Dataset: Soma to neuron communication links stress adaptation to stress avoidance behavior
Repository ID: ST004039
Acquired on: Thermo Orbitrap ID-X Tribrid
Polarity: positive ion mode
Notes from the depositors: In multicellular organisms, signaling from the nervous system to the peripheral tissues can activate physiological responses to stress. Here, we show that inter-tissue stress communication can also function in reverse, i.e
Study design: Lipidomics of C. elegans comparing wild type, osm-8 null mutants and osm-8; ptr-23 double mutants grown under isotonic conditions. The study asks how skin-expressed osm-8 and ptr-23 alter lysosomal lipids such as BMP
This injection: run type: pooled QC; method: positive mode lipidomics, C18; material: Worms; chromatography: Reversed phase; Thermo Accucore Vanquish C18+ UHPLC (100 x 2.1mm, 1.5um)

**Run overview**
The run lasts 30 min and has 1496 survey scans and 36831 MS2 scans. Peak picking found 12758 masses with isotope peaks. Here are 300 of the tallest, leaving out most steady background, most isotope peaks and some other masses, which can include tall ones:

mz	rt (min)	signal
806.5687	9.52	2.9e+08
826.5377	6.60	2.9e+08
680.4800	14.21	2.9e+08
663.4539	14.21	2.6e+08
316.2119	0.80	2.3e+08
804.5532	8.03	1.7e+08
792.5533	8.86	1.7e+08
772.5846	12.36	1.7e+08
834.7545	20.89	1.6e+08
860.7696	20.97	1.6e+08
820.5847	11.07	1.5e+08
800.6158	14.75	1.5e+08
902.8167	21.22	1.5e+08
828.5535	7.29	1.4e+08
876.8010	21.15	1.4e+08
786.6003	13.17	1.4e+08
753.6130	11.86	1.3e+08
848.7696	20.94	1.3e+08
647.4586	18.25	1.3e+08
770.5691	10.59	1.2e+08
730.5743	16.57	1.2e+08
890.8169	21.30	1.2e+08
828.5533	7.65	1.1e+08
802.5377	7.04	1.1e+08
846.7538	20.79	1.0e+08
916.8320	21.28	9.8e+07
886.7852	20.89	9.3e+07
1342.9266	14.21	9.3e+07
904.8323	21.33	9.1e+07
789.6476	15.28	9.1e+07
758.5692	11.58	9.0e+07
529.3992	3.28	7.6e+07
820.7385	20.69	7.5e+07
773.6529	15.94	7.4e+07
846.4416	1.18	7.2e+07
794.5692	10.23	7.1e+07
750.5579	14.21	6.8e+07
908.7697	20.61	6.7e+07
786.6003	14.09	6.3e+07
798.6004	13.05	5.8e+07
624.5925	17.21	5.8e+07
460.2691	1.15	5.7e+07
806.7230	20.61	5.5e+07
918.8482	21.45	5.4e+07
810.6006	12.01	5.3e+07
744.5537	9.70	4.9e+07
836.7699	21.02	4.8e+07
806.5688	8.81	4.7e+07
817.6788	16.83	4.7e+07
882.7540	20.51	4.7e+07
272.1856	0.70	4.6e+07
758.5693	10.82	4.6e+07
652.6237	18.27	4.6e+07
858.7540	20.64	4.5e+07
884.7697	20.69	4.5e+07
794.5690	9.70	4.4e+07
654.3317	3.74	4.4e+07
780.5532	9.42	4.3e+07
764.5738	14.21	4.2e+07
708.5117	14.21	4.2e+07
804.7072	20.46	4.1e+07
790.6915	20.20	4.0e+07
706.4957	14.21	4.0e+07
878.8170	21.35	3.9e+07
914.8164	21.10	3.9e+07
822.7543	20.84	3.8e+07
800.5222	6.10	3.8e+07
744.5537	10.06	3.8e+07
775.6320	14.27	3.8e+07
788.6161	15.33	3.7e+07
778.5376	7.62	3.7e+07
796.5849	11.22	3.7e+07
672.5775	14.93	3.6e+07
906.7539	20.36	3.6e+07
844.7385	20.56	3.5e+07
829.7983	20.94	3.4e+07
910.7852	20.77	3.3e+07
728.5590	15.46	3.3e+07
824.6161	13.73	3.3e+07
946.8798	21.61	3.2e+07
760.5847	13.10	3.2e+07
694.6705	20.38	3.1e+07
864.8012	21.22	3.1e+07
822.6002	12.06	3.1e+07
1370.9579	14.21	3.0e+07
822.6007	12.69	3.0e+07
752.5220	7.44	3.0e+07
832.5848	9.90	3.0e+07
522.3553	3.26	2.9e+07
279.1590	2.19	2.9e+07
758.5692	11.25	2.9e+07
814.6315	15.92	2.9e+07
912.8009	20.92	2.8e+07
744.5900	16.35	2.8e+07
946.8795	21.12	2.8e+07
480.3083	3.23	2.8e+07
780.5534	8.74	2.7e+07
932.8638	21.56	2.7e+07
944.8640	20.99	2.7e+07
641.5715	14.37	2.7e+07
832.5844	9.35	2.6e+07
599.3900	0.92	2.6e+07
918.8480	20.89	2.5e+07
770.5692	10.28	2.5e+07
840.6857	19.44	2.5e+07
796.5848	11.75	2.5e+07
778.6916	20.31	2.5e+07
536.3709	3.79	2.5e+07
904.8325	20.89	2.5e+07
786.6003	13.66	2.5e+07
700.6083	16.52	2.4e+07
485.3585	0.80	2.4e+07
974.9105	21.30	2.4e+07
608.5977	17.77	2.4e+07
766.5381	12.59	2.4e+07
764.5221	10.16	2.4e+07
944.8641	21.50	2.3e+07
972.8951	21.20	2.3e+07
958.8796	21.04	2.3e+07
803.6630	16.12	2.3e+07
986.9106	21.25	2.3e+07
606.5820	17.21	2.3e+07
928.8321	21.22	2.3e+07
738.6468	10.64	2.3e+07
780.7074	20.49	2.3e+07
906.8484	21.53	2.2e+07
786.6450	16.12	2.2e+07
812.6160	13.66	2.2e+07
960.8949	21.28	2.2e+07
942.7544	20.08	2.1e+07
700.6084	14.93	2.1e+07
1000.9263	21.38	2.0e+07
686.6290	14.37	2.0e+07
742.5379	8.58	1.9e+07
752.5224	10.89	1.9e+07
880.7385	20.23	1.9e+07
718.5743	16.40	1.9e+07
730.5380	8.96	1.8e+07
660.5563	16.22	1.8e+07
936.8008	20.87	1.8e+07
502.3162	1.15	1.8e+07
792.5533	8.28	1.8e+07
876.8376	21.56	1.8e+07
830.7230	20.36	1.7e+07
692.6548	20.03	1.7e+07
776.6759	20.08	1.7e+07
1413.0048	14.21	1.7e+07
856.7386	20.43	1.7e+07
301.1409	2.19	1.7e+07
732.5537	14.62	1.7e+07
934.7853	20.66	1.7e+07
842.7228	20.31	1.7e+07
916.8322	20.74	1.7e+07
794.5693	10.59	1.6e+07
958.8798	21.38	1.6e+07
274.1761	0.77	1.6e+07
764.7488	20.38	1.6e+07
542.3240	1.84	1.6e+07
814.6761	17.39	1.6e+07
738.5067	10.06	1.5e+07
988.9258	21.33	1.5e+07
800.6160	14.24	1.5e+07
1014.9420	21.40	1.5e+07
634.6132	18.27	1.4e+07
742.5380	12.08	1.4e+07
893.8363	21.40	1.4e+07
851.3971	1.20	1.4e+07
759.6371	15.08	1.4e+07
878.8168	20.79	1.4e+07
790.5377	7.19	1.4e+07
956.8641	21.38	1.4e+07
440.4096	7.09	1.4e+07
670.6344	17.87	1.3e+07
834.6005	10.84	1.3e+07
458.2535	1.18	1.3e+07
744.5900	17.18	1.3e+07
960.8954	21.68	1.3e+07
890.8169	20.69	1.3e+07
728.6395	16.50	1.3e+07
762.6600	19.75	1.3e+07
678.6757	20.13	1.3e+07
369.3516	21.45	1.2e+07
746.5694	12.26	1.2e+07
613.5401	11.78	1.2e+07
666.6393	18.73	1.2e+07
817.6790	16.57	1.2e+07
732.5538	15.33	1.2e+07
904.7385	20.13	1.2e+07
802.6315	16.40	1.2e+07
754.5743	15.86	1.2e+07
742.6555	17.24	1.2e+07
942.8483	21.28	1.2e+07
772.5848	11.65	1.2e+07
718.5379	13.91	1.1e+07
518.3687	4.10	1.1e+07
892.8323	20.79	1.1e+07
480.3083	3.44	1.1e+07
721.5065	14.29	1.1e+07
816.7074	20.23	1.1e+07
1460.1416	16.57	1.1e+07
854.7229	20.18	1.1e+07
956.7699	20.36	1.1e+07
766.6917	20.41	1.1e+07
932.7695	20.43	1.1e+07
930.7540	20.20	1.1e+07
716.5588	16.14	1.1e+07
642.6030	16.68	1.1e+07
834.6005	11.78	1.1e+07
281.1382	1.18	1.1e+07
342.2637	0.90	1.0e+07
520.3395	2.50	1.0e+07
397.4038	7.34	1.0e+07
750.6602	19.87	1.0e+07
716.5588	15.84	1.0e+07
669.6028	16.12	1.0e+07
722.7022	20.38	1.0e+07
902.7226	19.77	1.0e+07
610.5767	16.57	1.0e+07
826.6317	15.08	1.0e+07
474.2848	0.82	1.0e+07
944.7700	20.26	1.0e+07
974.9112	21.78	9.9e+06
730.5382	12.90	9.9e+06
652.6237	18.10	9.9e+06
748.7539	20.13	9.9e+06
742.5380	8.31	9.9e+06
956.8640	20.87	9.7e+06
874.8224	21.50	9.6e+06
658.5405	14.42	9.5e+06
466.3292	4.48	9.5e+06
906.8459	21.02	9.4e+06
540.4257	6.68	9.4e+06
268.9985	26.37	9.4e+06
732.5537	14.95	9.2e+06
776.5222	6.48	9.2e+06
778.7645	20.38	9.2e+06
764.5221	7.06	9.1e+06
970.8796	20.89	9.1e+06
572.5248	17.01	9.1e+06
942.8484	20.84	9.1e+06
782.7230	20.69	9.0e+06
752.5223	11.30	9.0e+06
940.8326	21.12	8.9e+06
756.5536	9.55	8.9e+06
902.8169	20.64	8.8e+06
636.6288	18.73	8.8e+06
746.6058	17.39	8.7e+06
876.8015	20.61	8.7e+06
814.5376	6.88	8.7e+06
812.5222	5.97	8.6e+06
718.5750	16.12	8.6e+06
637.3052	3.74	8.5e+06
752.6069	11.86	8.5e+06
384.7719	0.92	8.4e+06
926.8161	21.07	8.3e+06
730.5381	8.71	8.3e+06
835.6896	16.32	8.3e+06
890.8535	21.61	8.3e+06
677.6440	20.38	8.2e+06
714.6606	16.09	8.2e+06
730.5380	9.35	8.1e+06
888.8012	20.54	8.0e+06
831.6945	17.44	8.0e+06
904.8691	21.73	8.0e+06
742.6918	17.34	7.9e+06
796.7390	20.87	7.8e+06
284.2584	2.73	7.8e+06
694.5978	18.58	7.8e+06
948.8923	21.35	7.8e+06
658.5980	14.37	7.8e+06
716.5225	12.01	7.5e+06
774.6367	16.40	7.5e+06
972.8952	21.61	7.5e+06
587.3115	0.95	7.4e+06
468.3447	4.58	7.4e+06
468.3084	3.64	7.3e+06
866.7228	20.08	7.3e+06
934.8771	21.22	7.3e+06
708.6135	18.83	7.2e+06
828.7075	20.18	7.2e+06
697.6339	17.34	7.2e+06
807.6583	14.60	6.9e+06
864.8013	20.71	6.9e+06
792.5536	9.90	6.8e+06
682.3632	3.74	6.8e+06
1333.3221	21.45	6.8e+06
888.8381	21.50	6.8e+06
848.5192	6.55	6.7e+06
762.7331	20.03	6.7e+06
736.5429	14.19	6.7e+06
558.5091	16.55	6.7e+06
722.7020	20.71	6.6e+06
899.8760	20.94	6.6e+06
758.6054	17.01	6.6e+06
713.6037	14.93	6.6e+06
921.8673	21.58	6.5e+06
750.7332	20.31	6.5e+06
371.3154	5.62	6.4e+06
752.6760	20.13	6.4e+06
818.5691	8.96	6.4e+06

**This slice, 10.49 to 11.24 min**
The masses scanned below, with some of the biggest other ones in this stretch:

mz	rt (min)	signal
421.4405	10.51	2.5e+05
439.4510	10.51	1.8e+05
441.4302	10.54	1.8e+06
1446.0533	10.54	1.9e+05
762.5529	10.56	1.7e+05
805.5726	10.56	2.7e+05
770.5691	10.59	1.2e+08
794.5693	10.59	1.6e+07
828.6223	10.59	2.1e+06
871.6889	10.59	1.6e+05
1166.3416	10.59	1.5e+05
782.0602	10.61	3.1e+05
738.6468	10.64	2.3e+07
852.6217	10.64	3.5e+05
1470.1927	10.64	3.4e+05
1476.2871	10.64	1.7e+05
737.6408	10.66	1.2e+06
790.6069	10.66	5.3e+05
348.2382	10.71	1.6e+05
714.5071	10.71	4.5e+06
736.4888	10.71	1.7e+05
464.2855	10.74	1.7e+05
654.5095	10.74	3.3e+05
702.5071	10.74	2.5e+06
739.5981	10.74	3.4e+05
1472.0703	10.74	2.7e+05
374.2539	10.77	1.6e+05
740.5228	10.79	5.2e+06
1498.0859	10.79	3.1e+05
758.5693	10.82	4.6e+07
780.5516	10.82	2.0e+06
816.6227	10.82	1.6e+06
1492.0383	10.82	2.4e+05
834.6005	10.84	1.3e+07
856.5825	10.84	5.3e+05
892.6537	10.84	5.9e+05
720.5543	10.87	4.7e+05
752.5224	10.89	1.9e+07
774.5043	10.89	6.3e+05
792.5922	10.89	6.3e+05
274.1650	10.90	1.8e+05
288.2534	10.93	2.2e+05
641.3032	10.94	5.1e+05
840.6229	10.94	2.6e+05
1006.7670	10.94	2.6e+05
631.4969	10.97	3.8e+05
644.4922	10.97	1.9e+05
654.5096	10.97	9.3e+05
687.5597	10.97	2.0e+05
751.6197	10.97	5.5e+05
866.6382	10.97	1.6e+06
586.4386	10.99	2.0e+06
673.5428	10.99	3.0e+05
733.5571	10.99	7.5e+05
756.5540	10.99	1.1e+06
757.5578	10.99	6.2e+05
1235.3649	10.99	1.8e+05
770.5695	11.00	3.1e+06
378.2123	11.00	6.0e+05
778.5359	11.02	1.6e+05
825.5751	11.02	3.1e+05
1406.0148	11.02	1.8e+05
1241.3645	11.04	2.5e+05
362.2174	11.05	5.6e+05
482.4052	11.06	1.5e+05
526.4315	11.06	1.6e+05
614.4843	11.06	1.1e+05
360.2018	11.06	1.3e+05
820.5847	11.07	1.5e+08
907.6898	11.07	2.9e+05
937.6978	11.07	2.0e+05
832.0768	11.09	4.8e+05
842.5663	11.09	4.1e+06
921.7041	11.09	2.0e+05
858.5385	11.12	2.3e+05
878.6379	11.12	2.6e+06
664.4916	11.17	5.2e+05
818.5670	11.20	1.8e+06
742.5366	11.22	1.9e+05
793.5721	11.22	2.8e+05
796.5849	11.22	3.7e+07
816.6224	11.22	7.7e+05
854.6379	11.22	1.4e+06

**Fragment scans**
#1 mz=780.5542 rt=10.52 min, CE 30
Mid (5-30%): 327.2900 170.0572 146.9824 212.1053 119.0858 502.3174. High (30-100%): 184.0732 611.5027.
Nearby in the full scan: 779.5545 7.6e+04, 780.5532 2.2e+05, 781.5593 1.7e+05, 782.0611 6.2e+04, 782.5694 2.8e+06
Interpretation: [M+H]+ of PC 36:5, C44H78NO8P.
Annotated peaks: m/z 119.0858 C9H11+; m/z 170.0572 C4H13NO4P+; m/z 184.0732 C5H15NO4P+; m/z 611.5027 C40H67O4+

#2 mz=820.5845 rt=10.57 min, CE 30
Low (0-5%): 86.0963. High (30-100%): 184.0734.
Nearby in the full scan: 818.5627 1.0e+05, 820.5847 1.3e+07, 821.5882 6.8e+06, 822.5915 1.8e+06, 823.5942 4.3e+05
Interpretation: Likely formula C47H82NO8P ([M+H]+, ion C47H83NO8P+). Likely class: Glycerophospholipids.
Annotated peaks: m/z 184.0734 C5H15NO4P+

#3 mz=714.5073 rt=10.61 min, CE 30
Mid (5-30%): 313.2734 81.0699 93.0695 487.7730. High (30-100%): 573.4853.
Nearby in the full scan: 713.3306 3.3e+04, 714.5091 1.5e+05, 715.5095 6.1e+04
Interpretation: phosphatidylethanolamine; PE 34:3; C39H72NO8P; [M+H]+.
Annotated peaks: m/z 81.0699 C6H9+; m/z 93.0695 C7H9+; m/z 313.2734 C19H37O3+; m/z 573.4853 C37H65O4+

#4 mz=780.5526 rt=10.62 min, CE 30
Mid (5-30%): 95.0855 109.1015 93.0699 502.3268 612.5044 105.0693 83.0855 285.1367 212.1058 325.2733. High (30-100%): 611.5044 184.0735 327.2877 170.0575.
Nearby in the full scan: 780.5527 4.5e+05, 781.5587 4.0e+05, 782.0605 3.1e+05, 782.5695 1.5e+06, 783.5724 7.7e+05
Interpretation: Lipid: PC 36:5 (C44H78NO8P, [M+H]+).
Annotated peaks: m/z 83.0855 C6H11+; m/z 93.0699 C7H9+; m/z 95.0855 C7H11+; m/z 105.0693 C8H9+; m/z 109.1015 C8H13+; m/z 170.0575 C4H13NO4P+; m/z 184.0735 C5H15NO4P+; m/z 212.1058 C14H14NO+; m/z 325.2733 C20H37O3+

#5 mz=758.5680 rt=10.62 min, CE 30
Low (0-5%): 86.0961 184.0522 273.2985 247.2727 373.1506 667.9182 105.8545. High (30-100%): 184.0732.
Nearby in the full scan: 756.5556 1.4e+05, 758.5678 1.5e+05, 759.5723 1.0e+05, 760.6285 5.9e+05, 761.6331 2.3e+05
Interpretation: [M+H]+ of PC 34:2, C42H80NO8P (rule-based lipid annotation). Only the total of carbons and double bonds is known.
Annotated peaks: m/z 86.0961 C5H12N+; m/z 184.0732 C5H15NO4P+

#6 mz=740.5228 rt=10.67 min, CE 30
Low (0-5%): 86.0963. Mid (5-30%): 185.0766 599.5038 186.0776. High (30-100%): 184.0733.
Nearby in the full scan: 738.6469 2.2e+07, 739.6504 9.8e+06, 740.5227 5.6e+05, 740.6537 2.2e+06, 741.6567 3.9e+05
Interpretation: The ion is C41H75NO8P+. Likely class: Glycerophospholipids.
Annotated peaks: m/z 184.0733 C5H15NO4P+; m/z 599.5038 C39H67O4+

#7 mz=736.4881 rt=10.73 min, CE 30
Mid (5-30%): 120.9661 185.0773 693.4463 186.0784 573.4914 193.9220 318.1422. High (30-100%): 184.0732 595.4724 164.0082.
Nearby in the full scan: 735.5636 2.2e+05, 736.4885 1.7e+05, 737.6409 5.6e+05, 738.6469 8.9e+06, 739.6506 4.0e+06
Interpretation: Elutes with scan 3, and the two masses fit one molecule, C39H72NO8P, as [M+H]+ there and [M+Na]+ here. The ion is then C39H72NNaO8P+.
Annotated peaks: m/z 164.0082 C2H8NNaO4P+; m/z 595.4724 C35H66NO4P+•; m/z 693.4463 C37H67NaO8P+ (C2H5N lost)

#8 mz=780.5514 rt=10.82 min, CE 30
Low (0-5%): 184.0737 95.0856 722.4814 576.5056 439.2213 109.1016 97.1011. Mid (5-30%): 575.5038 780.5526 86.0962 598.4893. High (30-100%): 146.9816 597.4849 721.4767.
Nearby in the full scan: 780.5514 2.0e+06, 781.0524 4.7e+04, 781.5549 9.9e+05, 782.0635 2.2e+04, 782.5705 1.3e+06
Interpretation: Likely formula C42H80NO8P ([M+Na]+, ion C42H80NNaO8P+). Likely class: Glycerophospholipids.
Annotated peaks: m/z 86.0962 C5H12N+; m/z 146.9816 C2H5NaO4P+; m/z 575.5038 C37H67O4+; m/z 721.4767 C39H71NaO8P+ (C3H9N lost); m/z 780.5526 precursor

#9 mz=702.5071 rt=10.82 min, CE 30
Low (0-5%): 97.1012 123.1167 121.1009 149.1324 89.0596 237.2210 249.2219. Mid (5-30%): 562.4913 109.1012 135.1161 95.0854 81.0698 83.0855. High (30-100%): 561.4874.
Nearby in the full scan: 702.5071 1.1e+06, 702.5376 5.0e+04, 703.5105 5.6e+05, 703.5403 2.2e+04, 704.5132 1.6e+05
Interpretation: PE 33:2, C38H72NO8P, [M+H]+; phosphatidylethanolamine by its class-specific fragments. Only the total of carbons and double bonds is known.
Annotated peaks: m/z 81.0698 C6H9+; m/z 83.0855 C6H11+; m/z 95.0854 C7H11+; m/z 97.1012 C7H13+; m/z 109.1012 C8H13+; m/z 135.1161 C10H15+; m/z 561.4874 C36H65O4+

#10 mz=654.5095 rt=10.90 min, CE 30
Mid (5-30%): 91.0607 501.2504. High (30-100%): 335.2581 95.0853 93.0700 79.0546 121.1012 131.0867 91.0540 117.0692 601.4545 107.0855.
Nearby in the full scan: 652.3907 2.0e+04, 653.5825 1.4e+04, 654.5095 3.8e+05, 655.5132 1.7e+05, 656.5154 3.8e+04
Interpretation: Likely formula C41H64O5 ([M+NH4]+, ion C41H68NO5+). Likely class: Glycerolipids.
Annotated peaks: m/z 79.0546 C6H7+; m/z 91.0540 C7H7+; m/z 93.0700 C7H9+; m/z 95.0853 C7H11+; m/z 107.0855 C8H11+; m/z 117.0692 C9H9+; m/z 121.1012 C9H13+; m/z 335.2581 C21H35O3+

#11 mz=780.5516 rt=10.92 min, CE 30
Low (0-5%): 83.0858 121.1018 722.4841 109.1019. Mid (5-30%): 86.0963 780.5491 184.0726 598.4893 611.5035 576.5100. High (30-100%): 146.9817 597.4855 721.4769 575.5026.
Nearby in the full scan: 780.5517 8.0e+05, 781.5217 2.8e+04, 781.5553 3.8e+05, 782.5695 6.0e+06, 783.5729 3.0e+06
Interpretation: Likely formula C42H80NO8P ([M+Na]+, ion C42H80NNaO8P+). Likely class: Glycerophospholipids.
Annotated peaks: m/z 83.0858 C6H11+; m/z 86.0963 C5H12N+; m/z 121.1018 C9H13+; m/z 146.9817 C2H5NaO4P+; m/z 575.5026 C37H67O4+; m/z 611.5035 C40H67O4+; m/z 721.4769 C39H71NaO8P+ (C3H9N lost); m/z 780.5491 precursor

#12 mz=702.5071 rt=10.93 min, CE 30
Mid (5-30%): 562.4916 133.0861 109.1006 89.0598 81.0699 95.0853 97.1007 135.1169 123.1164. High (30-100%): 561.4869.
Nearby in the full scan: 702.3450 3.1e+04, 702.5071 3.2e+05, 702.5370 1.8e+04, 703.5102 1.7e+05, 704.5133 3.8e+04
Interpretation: Lipid: PE 33:2 (C38H72NO8P, [M+H]+). Sum composition; the individual chains are not resolved.
Annotated peaks: m/z 81.0699 C6H9+; m/z 95.0853 C7H11+; m/z 97.1007 C7H13+; m/z 109.1006 C8H13+; m/z 123.1164 C9H15+; m/z 135.1169 C10H15+; m/z 561.4869 C36H65O4+

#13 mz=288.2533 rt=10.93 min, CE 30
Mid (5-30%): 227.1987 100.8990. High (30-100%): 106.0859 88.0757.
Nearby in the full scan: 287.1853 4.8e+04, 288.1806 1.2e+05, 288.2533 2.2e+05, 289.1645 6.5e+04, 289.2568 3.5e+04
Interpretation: Lauryl diethanolamide, CCCCCCCCCCCC(=O)N(CCO)CCO or a close isomer (C16H33NO3, [M+H]+). Likely class: Fatty Acyls.
Structure candidates for C16H33NO3 [M+H]+, most likely first: Lauryl diethanolamide, CCCCCCCCCCCC(=O)N(CCO)CCO 0.16; something else 0.84
Annotated peaks: m/z 88.0757 C4H10NO+; m/z 106.0859 C4H12NO2+

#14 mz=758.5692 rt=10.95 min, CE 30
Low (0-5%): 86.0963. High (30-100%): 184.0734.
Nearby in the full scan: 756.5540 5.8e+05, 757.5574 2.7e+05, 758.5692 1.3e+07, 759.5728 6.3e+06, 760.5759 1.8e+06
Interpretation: [M+H]+ of PC 34:2, C42H80NO8P.
Annotated peaks: m/z 184.0734 C5H15NO4P+

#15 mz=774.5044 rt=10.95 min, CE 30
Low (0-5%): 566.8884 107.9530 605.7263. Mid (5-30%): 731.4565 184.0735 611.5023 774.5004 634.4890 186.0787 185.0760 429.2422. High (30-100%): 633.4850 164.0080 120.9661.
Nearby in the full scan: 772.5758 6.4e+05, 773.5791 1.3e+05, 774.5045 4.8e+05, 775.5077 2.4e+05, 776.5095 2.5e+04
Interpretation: The ion is C42H74NNaO8P+. Likely class: Glycerophospholipids.
Annotated peaks: m/z 164.0080 C2H8NNaO4P+; m/z 611.5023 C40H67O4+; m/z 774.5004 precursor

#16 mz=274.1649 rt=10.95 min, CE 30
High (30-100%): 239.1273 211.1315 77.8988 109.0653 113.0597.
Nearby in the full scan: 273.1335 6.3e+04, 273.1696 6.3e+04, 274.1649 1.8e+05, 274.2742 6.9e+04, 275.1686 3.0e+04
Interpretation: The ion is C13H24NO5+.
Annotated peaks: m/z 109.0653 C7H9O+; m/z 113.0597 C6H9O2+; m/z 239.1273 C13H19O4+ (H2O + NH3 lost)

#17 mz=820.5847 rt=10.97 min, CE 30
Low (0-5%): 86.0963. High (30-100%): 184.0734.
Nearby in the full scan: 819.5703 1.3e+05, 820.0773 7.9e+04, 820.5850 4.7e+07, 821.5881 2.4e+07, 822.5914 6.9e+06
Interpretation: Likely formula C47H82NO8P ([M+H]+, ion C47H83NO8P+). Likely class: Glycerophospholipids.
Annotated peaks: m/z 184.0734 C5H15NO4P+

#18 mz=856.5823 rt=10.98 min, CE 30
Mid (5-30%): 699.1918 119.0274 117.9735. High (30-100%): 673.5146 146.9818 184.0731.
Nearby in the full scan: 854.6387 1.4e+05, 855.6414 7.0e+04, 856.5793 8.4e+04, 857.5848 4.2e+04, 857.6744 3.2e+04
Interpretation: [M+Na]+ of PC 40:6, C48H84NO8P. Another ion of the same compound would help confirm this.
Annotated peaks: m/z 146.9818 C2H5NaO4P+

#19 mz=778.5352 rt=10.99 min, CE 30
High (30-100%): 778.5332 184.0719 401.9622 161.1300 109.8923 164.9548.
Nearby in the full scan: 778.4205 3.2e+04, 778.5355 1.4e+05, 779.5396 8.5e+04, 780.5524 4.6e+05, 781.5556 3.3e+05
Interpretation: The ion is C42H78NNaO8P+. Likely class: Glycerophospholipids. Another ion of the same compound would help confirm this.
Annotated peaks: m/z 164.9548 CH3NaO6P+; m/z 778.5332 precursor

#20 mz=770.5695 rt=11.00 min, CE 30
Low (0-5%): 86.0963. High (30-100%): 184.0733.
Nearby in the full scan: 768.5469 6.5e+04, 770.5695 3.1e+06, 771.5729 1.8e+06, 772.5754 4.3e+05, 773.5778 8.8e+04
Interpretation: Likely formula C43H80NO8P ([M+H]+, ion C43H81NO8P+). Likely class: Glycerophospholipids.
Annotated peaks: m/z 184.0733 C5H15NO4P+

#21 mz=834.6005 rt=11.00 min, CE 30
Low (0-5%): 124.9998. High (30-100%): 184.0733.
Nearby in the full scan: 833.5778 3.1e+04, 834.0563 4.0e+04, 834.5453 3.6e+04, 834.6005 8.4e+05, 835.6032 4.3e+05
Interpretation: [M+H]+ of PC 40:6, C48H84NO8P.
Annotated peaks: m/z 184.0733 C5H15NO4P+

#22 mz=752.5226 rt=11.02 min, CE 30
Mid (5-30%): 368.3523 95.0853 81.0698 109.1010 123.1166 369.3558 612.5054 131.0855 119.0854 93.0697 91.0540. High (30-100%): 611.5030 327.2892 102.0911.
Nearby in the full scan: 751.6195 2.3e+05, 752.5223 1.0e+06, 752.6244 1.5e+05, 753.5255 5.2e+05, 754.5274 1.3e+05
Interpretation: Level 3: PE 37:5 | C42H74NO8P | [M+H]+.
Annotated peaks: m/z 81.0698 C6H9+; m/z 91.0540 C7H7+; m/z 93.0697 C7H9+; m/z 95.0853 C7H11+; m/z 102.0911 C5H12NO+; m/z 109.1010 C8H13+; m/z 119.0854 C9H11+; m/z 123.1166 C9H15+; m/z 131.0855 C10H11+; m/z 327.2892 C20H39O3+; m/z 368.3523 C23H46NO2+; m/z 611.5030 C40H67O4+

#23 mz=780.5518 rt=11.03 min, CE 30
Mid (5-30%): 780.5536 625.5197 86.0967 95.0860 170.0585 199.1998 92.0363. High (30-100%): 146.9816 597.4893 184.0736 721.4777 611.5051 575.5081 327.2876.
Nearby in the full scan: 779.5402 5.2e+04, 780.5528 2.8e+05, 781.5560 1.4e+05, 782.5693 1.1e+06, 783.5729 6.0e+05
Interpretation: Likely formula C42H80NO8P ([M+Na]+, ion C42H80NNaO8P+). Likely class: Glycerophospholipids.
Annotated peaks: m/z 86.0967 C5H12N+; m/z 95.0860 C7H11+; m/z 146.9816 C2H5NaO4P+; m/z 625.5197 C41H69O4+; m/z 721.4777 C39H71NaO8P+ (C3H9N lost); m/z 780.5536 precursor

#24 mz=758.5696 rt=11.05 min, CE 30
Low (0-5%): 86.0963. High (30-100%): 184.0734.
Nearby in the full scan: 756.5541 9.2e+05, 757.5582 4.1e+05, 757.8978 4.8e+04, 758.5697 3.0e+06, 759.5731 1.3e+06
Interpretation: [M+H]+ of PC 34:2, C42H80NO8P.
Annotated peaks: m/z 184.0734 C5H15NO4P+

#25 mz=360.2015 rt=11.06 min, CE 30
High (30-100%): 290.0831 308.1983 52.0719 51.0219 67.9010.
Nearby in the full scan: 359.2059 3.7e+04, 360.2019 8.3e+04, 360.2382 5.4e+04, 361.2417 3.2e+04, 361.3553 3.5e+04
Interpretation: Best ion formula, uncertain: C17H30NO7+. Another ion of the same compound would help confirm this. Much of the strong signal is not assigned to this ion.

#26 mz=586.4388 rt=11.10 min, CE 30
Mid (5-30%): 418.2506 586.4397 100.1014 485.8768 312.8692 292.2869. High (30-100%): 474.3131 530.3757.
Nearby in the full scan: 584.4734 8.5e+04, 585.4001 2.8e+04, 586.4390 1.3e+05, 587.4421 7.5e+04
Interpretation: Likely formula C36H60NO3P ([M+H]+, ion C36H61NO3P+). Likely class: Benzene and substituted derivatives. A better scan would help confirm this.
Structure candidates for C36H60NO3P [M+H]+, most likely first: CCCCN(CCCC)P(=O)(Oc1ccc(C(C)(C)C)cc1C(C)(C)C)Oc1ccc(C(C)(C)C)cc1C(C)(C)C (in silico) 0.09; CC(C)(C)c1cc(C(C)(C)C)c(OP(N)(=O)Oc2c(C(C)(C)C)cc(C(C)(C)C)cc2C(C)(C)C)c(C(C)(C)C)c1 (in silico) 0.03; something else 0.88
Annotated peaks: m/z 418.2506 C24H37NO3P+; m/z 474.3131 C28H45NO3P+; m/z 530.3757 C32H53NO3P+ (C4H8 lost); m/z 586.4397 precursor

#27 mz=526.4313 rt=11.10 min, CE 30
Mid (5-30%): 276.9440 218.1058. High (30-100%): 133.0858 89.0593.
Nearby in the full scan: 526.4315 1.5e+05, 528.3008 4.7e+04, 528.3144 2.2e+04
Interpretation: Best ion formula, uncertain: C27H60NO8+.

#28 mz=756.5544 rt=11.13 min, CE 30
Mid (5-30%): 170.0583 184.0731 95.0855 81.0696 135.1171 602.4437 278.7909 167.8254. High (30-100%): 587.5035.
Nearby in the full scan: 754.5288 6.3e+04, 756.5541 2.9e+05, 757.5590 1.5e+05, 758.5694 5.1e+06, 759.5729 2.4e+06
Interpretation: Likely formula C42H78NO8P ([M+H]+, ion C42H79NO8P+). Likely class: Glycerophospholipids.
Structure candidates for C42H78NO8P [M+H]+, most likely first: PE-NMe2(15:0/20:3(5Z,8Z,11Z)), CCCCCCCCC=CCC=CCC=CCCCC(=O)OC(COC(=O)CCCCCCCCCCCCCC)COP(=O)(O)OCCN(C)C 0.10; PE-NMe2(20:3(5Z,8Z,11Z)/15:0), CCCCCCCCC=CCC=CCC=CCCCC(=O)OCC(COP(=O)(O)OCCN(C)C)OC(=O)CCCCCCCCCCCCCC 0.06; CCCCCC=CCC=CCCCCCCCC(=O)OCC(COP(=O)(O)OCCN(C)C)OC(=O)CCCCCCCC=CCCCCCCC (in silico) 0.03; something else 0.81
Annotated peaks: m/z 81.0696 C6H9+; m/z 95.0855 C7H11+; m/z 135.1171 C10H15+; m/z 170.0583 C4H13NO4P+; m/z 184.0731 C5H15NO4P+; m/z 587.5035 C38H67O4+

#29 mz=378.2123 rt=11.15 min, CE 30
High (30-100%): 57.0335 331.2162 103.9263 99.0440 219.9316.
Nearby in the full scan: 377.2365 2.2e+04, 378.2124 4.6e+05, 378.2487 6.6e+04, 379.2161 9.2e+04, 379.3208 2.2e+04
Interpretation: Best ion formula, uncertain: C17H32NO8+. A better scan would help confirm this. Much of the strong signal is not assigned to this ion.

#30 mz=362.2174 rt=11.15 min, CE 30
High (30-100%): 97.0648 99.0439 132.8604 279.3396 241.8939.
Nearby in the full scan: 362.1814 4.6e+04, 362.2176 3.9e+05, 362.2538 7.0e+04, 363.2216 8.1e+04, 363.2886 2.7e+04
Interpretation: Best ion formula, uncertain: C17H32NO7+. A better scan would help confirm this. Much of the strong signal is not assigned to this ion.

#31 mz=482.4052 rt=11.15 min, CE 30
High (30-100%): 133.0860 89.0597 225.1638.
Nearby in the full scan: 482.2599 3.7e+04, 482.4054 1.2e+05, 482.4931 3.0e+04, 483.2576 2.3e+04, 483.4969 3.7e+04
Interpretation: Likely formula C25H52O7 ([M+NH4]+, ion C25H56NO7+). Likely class: Organooxygen compounds. A better scan would help confirm this.
Annotated peaks: m/z 225.1638 C17H21+

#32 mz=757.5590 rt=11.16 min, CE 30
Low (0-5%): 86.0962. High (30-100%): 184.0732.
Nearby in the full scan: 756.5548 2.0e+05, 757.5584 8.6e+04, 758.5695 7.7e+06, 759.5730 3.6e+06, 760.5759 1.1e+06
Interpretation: [M+H]+ of C42H78NO8P; a weak lead is PE-NMe2(20:3(5Z,8Z,11Z)/15:0), CCCCCCCCC=CCC=CCC=CCCCC(=O)OCC(COP(=O)(O)OCCN(C)C)OC(=O)CCCCCCCCCCCCCC or something close to it. The selected precursor is its M+1 isotope peak.

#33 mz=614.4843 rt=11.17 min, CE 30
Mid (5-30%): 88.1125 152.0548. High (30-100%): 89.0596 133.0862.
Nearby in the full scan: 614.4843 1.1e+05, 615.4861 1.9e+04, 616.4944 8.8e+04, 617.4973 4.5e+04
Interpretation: Best ion formula, uncertain: C31H68NO10+.
Annotated peaks: m/z 89.0596 C4H9O2+; m/z 133.0862 C6H13O3+; m/z 152.0548 C4H10NO5+

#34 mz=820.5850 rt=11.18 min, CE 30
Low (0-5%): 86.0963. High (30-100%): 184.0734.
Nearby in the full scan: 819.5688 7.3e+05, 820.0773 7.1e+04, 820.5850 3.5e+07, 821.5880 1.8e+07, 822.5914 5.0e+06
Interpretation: Likely formula C47H82NO8P ([M+H]+, ion C47H83NO8P+). Likely class: Glycerophospholipids.
Annotated peaks: m/z 184.0734 C5H15NO4P+

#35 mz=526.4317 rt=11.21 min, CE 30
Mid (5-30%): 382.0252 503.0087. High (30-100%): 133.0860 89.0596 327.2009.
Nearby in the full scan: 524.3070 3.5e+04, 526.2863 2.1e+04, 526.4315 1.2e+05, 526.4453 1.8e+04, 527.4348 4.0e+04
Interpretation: Likely formula C27H56O8 ([M+NH4]+, ion C27H60NO8+). A better scan would help confirm this.
Structure candidates for C27H56O8 [M+NH4]+, most likely first: CCCCCCCCCCCCCOCCOCCOCCOCCOCCOCCOCCO 0.21; CCCCCCCCCCCC(C)OCCOCCOCCOCCOCCOCCOCCO (in silico) 0.05; something else 0.74
Annotated peaks: m/z 327.2009 C14H31O8+

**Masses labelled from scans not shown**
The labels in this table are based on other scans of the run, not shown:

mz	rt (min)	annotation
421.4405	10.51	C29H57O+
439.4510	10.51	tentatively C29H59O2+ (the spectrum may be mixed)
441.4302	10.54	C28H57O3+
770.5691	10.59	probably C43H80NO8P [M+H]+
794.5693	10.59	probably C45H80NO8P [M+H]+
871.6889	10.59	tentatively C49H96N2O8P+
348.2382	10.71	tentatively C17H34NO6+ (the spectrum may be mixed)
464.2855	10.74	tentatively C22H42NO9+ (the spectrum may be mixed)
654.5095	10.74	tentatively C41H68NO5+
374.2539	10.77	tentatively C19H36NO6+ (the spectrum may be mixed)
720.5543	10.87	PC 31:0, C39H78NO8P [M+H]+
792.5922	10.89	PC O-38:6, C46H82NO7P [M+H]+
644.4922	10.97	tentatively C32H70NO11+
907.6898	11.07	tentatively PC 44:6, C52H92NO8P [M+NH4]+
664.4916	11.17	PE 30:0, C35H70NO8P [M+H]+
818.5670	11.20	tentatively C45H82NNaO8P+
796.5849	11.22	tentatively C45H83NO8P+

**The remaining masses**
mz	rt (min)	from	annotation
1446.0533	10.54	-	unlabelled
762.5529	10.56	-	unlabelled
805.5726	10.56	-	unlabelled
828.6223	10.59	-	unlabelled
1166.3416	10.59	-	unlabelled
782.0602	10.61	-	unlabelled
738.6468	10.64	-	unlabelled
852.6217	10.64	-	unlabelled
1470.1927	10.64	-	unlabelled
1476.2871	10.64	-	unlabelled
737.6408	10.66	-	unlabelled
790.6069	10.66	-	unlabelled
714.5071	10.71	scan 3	PE 34:3, C39H72NO8P [M+H]+
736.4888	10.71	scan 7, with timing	probably [M+Na]+ of the molecule that gives 714.5071 (PE 34:3)
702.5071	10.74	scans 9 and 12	PE 33:2, C38H72NO8P [M+H]+
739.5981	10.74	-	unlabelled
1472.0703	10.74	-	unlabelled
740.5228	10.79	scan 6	C41H75NO8P+
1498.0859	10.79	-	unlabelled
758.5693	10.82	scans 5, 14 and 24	PC 34:2, C42H80NO8P [M+H]+
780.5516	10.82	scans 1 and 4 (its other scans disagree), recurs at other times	PC 36:5, C44H78NO8P [M+H]+ (perhaps background, or a peak's tail)
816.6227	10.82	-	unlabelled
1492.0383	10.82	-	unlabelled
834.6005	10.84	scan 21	PC 40:6, C48H84NO8P [M+H]+
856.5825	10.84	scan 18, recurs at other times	likely PC 40:6, C48H84NO8P [M+Na]+ (perhaps background, or a peak's tail)
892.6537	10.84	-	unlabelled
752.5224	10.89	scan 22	PE 37:5, C42H74NO8P [M+H]+
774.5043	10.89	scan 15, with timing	probably [M+Na]+ of the molecule that gives 752.5224 (PE 37:5)
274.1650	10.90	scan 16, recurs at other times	C13H24NO5+ (perhaps background, or a peak's tail)
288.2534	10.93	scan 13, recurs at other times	Lauryl diethanolamide or an isomer, C16H33NO3 [M+H]+, usually a lab contaminant (perhaps background, or a peak's tail)
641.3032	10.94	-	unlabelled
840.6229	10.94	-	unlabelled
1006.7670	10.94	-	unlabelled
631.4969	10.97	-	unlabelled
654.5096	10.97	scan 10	probably C41H64O5 [M+NH4]+
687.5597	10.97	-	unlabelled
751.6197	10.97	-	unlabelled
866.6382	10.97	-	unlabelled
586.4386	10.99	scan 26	probably C36H60NO3P [M+H]+
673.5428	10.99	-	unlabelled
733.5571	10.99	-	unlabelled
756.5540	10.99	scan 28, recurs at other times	probably C42H78NO8P [M+H]+ (perhaps background, or a peak's tail)
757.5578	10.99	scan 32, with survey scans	probably an isotope peak of 756.5540
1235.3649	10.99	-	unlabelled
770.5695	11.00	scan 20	probably C43H80NO8P [M+H]+
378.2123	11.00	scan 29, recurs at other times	tentatively C17H32NO8+ (the spectrum may be mixed) (perhaps background, or a peak's tail)
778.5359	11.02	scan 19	probably C42H78NNaO8P+
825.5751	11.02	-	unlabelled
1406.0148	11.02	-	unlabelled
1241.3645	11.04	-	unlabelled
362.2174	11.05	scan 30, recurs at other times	tentatively C17H32NO7+ (the spectrum may be mixed) (perhaps background, or a peak's tail)
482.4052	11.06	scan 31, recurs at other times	probably C25H52O7 [M+NH4]+ (perhaps background, or a peak's tail)
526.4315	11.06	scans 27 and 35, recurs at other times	probably C27H56O8 [M+NH4]+ (perhaps background, or a peak's tail)
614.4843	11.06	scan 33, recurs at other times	tentatively C31H68NO10+ (perhaps background, or a peak's tail)
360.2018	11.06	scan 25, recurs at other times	tentatively C17H30NO7+ (the spectrum may be mixed) (perhaps background, or a peak's tail)
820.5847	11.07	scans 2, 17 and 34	probably C47H82NO8P [M+H]+
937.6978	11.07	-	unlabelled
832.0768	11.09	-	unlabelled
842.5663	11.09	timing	probably [M+Na]+ of the molecule that gives 820.5847 (C47H82NO8P)
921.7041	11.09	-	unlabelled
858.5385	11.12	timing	probably [M+K]+ of the molecule that gives 820.5847 (C47H82NO8P)
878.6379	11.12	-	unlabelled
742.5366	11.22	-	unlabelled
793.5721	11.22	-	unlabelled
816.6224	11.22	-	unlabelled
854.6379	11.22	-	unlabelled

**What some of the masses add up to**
- At 10.71 min, 2 masses probably come from one molecule, PE 34:3 (C39H72NO8P): 714.5071 [M+H]+ and 736.4888 [M+Na]+.
- At 10.89 min, 2 masses probably come from one molecule, PE 37:5 (C42H74NO8P): 752.5224 [M+H]+ and 774.5043 [M+Na]+.
- At 11.07 min, 3 masses probably come from one molecule, C47H82NO8P: 820.5847 [M+H]+, 842.5663 [M+Na]+ and 858.5385 [M+K]+.